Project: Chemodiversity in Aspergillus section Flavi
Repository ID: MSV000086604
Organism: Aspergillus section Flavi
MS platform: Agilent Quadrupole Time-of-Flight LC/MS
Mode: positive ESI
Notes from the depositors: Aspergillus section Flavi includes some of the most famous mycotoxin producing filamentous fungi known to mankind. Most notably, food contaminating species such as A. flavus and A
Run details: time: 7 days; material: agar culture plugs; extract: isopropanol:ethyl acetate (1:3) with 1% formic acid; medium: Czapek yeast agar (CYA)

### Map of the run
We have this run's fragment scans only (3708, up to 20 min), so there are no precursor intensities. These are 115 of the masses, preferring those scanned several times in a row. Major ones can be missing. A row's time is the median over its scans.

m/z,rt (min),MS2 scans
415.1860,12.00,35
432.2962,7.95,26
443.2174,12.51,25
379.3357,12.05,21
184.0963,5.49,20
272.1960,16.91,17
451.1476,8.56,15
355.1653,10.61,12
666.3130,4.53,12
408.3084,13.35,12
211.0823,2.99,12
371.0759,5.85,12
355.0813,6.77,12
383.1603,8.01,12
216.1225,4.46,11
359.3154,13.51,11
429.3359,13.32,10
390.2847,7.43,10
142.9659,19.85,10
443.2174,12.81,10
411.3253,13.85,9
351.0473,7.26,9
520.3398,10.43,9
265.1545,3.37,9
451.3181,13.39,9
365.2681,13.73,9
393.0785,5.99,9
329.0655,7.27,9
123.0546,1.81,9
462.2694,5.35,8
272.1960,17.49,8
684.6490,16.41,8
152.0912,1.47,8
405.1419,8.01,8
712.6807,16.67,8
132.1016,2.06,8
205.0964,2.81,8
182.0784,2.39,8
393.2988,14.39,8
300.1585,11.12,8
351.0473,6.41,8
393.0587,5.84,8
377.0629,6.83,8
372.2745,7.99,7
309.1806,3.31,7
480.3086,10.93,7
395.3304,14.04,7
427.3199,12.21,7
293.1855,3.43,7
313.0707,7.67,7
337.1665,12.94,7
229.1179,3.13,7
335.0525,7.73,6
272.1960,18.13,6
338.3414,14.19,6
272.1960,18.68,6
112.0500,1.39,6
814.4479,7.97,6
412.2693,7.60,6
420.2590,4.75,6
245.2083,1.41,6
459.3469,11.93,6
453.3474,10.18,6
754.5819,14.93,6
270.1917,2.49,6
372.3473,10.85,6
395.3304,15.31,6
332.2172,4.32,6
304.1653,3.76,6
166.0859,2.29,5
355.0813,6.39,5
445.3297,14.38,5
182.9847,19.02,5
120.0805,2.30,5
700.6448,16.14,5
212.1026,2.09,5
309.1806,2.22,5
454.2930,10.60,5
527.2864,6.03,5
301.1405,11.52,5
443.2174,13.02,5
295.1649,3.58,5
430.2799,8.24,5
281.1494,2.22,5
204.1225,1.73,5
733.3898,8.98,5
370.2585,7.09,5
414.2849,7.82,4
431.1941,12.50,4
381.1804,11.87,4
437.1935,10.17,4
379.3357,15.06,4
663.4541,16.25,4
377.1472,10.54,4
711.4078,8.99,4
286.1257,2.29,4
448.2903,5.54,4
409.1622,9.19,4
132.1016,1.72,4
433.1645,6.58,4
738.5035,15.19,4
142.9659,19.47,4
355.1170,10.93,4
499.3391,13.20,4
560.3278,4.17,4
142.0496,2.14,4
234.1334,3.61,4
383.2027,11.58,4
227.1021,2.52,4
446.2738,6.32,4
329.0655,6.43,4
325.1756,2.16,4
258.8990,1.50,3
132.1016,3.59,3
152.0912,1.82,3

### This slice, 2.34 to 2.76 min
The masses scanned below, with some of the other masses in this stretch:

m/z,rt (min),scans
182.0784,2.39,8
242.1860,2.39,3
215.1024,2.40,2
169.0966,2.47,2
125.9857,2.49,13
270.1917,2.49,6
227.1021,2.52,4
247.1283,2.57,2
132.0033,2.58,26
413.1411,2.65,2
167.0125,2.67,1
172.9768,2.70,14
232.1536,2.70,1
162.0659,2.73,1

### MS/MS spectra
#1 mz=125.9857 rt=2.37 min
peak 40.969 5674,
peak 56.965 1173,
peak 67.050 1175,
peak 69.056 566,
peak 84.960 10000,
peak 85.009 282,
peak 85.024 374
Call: Reads as inorganic or metal-containing ion. Confidence 0.80.

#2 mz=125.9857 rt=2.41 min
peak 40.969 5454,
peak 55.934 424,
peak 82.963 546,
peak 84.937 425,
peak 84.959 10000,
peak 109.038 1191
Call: Reads as inorganic or metal-containing ion. Confidence 0.80.

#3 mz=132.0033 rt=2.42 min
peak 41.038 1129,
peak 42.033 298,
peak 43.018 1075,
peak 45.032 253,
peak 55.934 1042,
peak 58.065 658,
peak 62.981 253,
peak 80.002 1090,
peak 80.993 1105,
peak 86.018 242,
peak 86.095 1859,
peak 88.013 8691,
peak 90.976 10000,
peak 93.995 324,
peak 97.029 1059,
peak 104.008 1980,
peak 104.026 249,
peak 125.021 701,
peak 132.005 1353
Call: Likely salt cluster ion: C3H4NO2Na2+. A better scan would help confirm this. Confidence 0.94.

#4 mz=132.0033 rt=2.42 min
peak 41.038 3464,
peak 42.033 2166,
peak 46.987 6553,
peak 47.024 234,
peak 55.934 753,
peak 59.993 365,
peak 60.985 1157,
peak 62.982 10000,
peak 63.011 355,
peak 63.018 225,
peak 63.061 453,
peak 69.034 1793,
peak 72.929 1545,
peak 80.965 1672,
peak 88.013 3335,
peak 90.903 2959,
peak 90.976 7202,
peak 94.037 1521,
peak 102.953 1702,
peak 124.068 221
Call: Reads as inorganic or metal-containing ion. Confidence 0.80.

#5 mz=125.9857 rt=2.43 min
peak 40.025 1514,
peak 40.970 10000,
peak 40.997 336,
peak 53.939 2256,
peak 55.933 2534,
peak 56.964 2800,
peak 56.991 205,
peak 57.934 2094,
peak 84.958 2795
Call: Reads as inorganic or metal-containing ion. Confidence 0.80.

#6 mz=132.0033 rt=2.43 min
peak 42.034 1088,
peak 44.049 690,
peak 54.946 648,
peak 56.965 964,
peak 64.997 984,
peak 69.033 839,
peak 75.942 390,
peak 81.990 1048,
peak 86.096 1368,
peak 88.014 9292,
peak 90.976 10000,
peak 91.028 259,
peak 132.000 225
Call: Likely salt cluster ion: C3H4NO2Na2+. A better scan would help confirm this. Confidence 0.94.

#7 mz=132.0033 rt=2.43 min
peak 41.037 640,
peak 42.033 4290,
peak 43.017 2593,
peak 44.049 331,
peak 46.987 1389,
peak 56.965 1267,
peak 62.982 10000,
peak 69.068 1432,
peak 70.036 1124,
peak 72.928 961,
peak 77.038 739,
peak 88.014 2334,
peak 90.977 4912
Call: Reads as inorganic or metal-containing ion. Confidence 0.80.

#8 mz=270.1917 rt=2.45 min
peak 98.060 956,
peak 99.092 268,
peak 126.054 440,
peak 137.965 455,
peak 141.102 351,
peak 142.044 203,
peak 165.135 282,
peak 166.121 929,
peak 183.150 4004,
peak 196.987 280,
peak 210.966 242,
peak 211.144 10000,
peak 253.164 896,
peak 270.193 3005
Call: Likely formula C12H23N5O2 ([M+H]+, ion C12H24N5O2+). Confidence 0.95.
Assigned peaks:
98.060 = C5H8NO+ (loss of C7H16N4O)
166.121 = C10H16NO+ (loss of C2H8N4O)
211.144 = C11H19N2O2+ (loss of CH5N3)
253.164 = C12H21N4O2+ (loss of NH3)
270.193 = C12H24N5O2+ precursor
Ranked candidates for C12H23N5O2 [M+H]+:
cyclo(L-Leu-Arg), CC(C)CC1NC(=O)C(CCCNC(=N)N)NC1=O (0.44)
CCC(C)C1NC(=O)C(CCCNC(=N)N)NC1=O (in silico) (0.07)
none of these (0.49)

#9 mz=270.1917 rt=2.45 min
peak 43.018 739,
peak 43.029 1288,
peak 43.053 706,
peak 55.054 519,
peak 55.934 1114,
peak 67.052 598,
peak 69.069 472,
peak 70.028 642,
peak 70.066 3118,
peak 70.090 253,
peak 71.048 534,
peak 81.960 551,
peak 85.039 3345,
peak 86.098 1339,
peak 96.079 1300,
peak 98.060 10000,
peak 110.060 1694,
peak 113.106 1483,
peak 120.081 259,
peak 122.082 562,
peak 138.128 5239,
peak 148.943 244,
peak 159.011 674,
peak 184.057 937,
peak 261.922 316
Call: Tentatively cyclo(L-Leu-Arg), CC(C)CC1NC(=O)C(CCCNC(=N)N)NC1=O or a related isomer (C12H23N5O2, [M+H]+). A better scan would help confirm this. Confidence 0.51.
Assigned peaks:
43.018 = C2H3O+
55.054 = C4H7+
69.069 = C5H9+
71.048 = C4H7O+ (loss of C8H17N5O)
85.039 = C3H5N2O+ (loss of C9H19N3O)
98.060 = C5H8NO+ (loss of C7H16N4O)
110.060 = C6H8NO+ (loss of C6H16N4O)
138.128 = C9H16N+ (loss of C3H8N4O2)
Ranked candidates for C12H23N5O2 [M+H]+:
cyclo(L-Leu-Arg), CC(C)CC1NC(=O)C(CCCNC(=N)N)NC1=O (0.39)
CCC(C)C1NC(=O)C(CCCNC(=N)N)NC1=O (in silico) (0.06)
none of these (0.55)

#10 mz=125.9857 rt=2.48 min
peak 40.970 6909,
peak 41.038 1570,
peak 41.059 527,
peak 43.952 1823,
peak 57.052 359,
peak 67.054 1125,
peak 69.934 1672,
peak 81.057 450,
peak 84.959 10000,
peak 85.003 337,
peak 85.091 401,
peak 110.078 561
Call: Reads as inorganic or metal-containing ion. A better scan would help confirm this. Confidence 0.78.

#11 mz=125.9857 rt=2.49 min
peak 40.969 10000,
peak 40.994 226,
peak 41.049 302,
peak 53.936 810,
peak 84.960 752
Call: Reads as inorganic or metal-containing ion. Confidence 0.65.

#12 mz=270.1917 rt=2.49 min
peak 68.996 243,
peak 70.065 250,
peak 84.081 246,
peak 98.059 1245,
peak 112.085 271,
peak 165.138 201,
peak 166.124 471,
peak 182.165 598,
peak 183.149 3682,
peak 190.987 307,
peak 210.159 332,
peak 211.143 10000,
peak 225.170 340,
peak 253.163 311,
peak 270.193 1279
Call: Likely formula C12H23N5O2 ([M+H]+, ion C12H24N5O2+). Confidence 0.96. Class: Carboxylic acids and derivatives.
Assigned peaks:
98.059 = C5H8NO+ (loss of C7H16N4O)
182.165 = C10H20N3+ (loss of C2H4N2O2)
183.149 = C10H19N2O+ (loss of C2H5N3O)
211.143 = C11H19N2O2+ (loss of CH5N3)
270.193 = C12H24N5O2+ precursor
Ranked candidates for C12H23N5O2 [M+H]+:
cyclo(L-Leu-Arg), CC(C)CC1NC(=O)C(CCCNC(=N)N)NC1=O (0.44)
CCC(C)C1NC(=O)C(CCCNC(=N)N)NC1=O (in silico) (0.07)
none of these (0.49)

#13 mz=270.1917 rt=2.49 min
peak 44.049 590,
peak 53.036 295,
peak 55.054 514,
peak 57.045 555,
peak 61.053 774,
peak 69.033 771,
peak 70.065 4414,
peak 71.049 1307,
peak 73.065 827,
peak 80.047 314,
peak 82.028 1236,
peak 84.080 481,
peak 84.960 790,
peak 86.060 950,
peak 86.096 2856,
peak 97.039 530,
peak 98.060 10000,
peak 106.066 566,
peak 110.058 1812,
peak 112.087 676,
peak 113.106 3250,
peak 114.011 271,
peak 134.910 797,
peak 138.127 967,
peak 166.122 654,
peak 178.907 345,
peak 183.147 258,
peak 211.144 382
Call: Tentatively cyclo(L-Leu-Arg), CC(C)CC1NC(=O)C(CCCNC(=N)N)NC1=O or a related isomer (C12H23N5O2, [M+H]+). Confidence 0.51. Class: Carboxylic acids and derivatives. A better scan would help confirm this.
Assigned peaks:
44.049 = C2H6N+
55.054 = C4H7+
57.045 = C2H5N2+
69.033 = C4H5O+
70.065 = C4H8N+
71.049 = C4H7O+ (loss of C8H17N5O)
73.065 = C4H9O+ (loss of C8H15N5O)
82.028 = C4H4NO+ (loss of C8H20N4O)
84.080 = C5H10N+ (loss of C7H14N4O2)
86.060 = C4H8NO+ (loss of C8H16N4O)
86.096 = C5H12N+ (loss of C7H12N4O2)
97.039 = C4H5N2O+ (loss of C8H19N3O)
98.060 = C5H8NO+ (loss of C7H16N4O)
106.066 = C7H8N+ (loss of C5H16N4O2)
110.058 = C4H6N4+•
112.087 = C5H10N3+ (loss of C7H14N2O2)
113.106 = C6H13N2+ (loss of C6H11N3O2)
138.127 = C9H16N+ (loss of C3H8N4O2)
166.122 = C10H16NO+ (loss of C2H8N4O)
Ranked candidates for C12H23N5O2 [M+H]+:
cyclo(L-Leu-Arg), CC(C)CC1NC(=O)C(CCCNC(=N)N)NC1=O (0.39)
CCC(C)C1NC(=O)C(CCCNC(=N)N)NC1=O (in silico) (0.06)
none of these (0.55)

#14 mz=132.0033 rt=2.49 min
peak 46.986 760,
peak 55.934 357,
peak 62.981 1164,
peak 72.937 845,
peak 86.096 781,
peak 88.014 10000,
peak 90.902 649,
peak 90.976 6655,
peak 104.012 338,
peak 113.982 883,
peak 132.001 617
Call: Likely salt cluster ion: C3H4NO2Na2+. A better scan would help confirm this. Confidence 0.95.

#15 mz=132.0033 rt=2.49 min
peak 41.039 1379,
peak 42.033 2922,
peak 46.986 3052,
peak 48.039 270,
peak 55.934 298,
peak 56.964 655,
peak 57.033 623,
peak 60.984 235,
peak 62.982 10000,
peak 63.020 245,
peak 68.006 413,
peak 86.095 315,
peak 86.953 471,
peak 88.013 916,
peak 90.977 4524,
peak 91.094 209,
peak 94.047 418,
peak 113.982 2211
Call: Reads as inorganic or metal-containing ion. Confidence 0.80.

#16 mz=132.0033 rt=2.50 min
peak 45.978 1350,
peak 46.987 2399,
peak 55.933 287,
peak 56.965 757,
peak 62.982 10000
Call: Reads as inorganic or metal-containing ion. Confidence 0.80.

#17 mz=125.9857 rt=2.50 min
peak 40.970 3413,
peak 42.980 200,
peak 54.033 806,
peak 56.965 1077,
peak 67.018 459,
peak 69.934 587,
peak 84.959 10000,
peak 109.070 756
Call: Reads as inorganic or metal-containing ion. Confidence 0.80.

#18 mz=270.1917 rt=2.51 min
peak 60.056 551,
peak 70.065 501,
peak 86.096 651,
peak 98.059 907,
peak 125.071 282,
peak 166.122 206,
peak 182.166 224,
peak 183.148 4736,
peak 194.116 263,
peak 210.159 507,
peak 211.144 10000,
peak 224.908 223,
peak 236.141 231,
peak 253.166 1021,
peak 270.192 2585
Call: Likely formula C12H23N5O2 ([M+H]+, ion C12H24N5O2+). Confidence 0.97. Class: Carboxylic acids and derivatives.
Assigned peaks:
70.065 = C4H8N+
86.096 = C5H12N+ (loss of C7H12N4O2)
98.059 = C5H8NO+ (loss of C7H16N4O)
183.148 = C10H19N2O+ (loss of C2H5N3O)
210.159 = C11H20N3O+ (loss of CH4N2O)
211.144 = C11H19N2O2+ (loss of CH5N3)
253.166 = C12H21N4O2+ (loss of NH3)
270.192 = C12H24N5O2+ precursor
Ranked candidates for C12H23N5O2 [M+H]+:
cyclo(L-Leu-Arg), CC(C)CC1NC(=O)C(CCCNC(=N)N)NC1=O (0.44)
CCC(C)C1NC(=O)C(CCCNC(=N)N)NC1=O (in silico) (0.07)
none of these (0.49)

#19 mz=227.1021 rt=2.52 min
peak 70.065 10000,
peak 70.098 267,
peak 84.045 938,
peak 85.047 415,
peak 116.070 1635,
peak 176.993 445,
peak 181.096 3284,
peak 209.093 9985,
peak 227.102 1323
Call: Tentatively Cyclo(Pro-Glu), O=C(O)CCC1NC(=O)C2CCCN2C1=O or a related isomer (C10H14N2O4, [M+H]+). Confidence 0.61. Class: Carboxylic acids and derivatives.
Assigned peaks:
70.065 = C4H8N+ (loss of C6H7NO4)
84.045 = C4H6NO+ (loss of C6H9NO3)
116.070 = C5H10NO2+ (loss of C5H5NO2)
181.096 = C9H13N2O2+ (loss of CH2O2)
209.093 = C10H13N2O3+ (loss of H2O)
227.102 = C10H15N2O4+ precursor

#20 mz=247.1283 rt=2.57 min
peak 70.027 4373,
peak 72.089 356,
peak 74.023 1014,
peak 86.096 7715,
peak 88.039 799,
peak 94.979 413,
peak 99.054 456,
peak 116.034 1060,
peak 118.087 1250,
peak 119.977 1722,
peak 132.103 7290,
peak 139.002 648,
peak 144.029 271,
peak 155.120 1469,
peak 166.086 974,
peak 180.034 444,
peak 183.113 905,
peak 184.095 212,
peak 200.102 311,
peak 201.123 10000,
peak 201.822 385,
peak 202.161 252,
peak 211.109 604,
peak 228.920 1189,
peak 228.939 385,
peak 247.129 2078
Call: Likely formula C10H18N2O5 ([M+H]+, ion C10H19N2O5+). A better scan would help confirm this. Confidence 0.93.
Assigned peaks:
74.023 = C2H4NO2+ (loss of C8H15NO3)
86.096 = C5H12N+ (loss of C5H7NO5)
88.039 = C3H6NO2+ (loss of C7H13NO3)
116.034 = C4H6NO3+ (loss of C6H13NO2)
166.086 = C9H12NO2+
183.113 = C9H15N2O2+ (loss of CH2O2 + H2O)
201.123 = C9H17N2O3+ (loss of CH2O2)
247.129 = C10H19N2O5+ precursor
Ranked candidates for C10H18N2O5 [M+H]+:
beta-Aspartylleucine, CC(C)CC(NC(=O)CC(N)C(=O)O)C(=O)O (0.32)
none of these (0.68)

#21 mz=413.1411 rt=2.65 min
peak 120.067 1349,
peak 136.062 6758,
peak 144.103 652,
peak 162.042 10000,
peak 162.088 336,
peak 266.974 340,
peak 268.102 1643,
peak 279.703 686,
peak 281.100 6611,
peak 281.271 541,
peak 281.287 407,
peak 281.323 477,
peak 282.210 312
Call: Likely N6-Threonylcarbamoyladenosine, CC(O)C(NC(=O)Nc1ncnc2c1ncn2C1OC(CO)C(O)C1O)C(=O)O (C15H20N6O8, [M+H]+). Confidence 0.74.
Assigned peaks:
136.062 = C5H6N5+ protonated adenine
162.042 = C6H4N5O+
268.102 = C9H18NO8+ (loss of C6H3N5)
Ranked candidates for C15H20N6O8 [M+H]+:
N6-Threonylcarbamoyladenosine, CC(O)C(NC(=O)Nc1ncnc2c1ncn2C1OC(CO)C(O)C1O)C(=O)O (0.74)
none of these (0.26)

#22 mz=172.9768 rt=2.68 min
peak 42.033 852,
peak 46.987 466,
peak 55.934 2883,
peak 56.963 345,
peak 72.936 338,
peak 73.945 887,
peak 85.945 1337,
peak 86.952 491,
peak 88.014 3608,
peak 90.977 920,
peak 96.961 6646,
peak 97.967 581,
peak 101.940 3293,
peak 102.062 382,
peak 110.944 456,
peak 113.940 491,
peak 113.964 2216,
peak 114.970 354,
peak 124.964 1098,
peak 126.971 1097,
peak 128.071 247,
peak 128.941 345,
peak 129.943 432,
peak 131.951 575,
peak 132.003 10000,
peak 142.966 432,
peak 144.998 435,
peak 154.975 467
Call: Reads as inorganic or metal-containing ion. Confidence 0.80.

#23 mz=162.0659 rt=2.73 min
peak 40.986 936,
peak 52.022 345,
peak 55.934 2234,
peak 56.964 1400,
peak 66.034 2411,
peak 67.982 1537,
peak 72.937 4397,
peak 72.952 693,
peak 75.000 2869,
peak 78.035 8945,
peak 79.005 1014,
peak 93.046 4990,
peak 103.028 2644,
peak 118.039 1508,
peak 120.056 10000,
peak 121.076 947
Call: Likely formula C8H7N3O ([M+H]+, ion C8H8N3O+). Confidence 0.79.
Assigned peaks:
66.034 = C4H4N+ (loss of C4H4N2O)
78.035 = C5H4N+ (loss of C3H4N2O)
79.005 = C4HNO+•
118.039 = C6H4N3+ (loss of C2H4O)
120.056 = C6H6N3+ (loss of C2H2O)

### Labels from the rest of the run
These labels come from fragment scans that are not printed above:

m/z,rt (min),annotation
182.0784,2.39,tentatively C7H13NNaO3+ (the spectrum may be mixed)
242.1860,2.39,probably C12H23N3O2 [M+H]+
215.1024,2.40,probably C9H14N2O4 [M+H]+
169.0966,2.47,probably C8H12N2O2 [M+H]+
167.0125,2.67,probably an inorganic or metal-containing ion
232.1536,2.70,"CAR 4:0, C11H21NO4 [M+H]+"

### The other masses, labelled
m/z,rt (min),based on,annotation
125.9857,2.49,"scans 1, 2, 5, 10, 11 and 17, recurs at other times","probably an inorganic or metal-containing ion (perhaps background, or a peak's tail)"
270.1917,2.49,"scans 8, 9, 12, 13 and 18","tentatively cyclo(L-Leu-Arg) or an isomer, C12H23N5O2 [M+H]+"
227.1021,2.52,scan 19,"tentatively Cyclo(Pro-Glu) or an isomer, C10H14N2O4 [M+H]+"
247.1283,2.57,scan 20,probably C10H18N2O5 [M+H]+
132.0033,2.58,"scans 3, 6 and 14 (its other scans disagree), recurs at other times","probably a salt cluster ion (perhaps background, or a peak's tail)"
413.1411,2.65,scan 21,"likely N6-Threonylcarbamoyladenosine, C15H20N6O8 [M+H]+"
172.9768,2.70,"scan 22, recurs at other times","probably an inorganic or metal-containing ion (perhaps background, or a peak's tail)"
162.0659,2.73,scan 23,probably C8H7N3O [M+H]+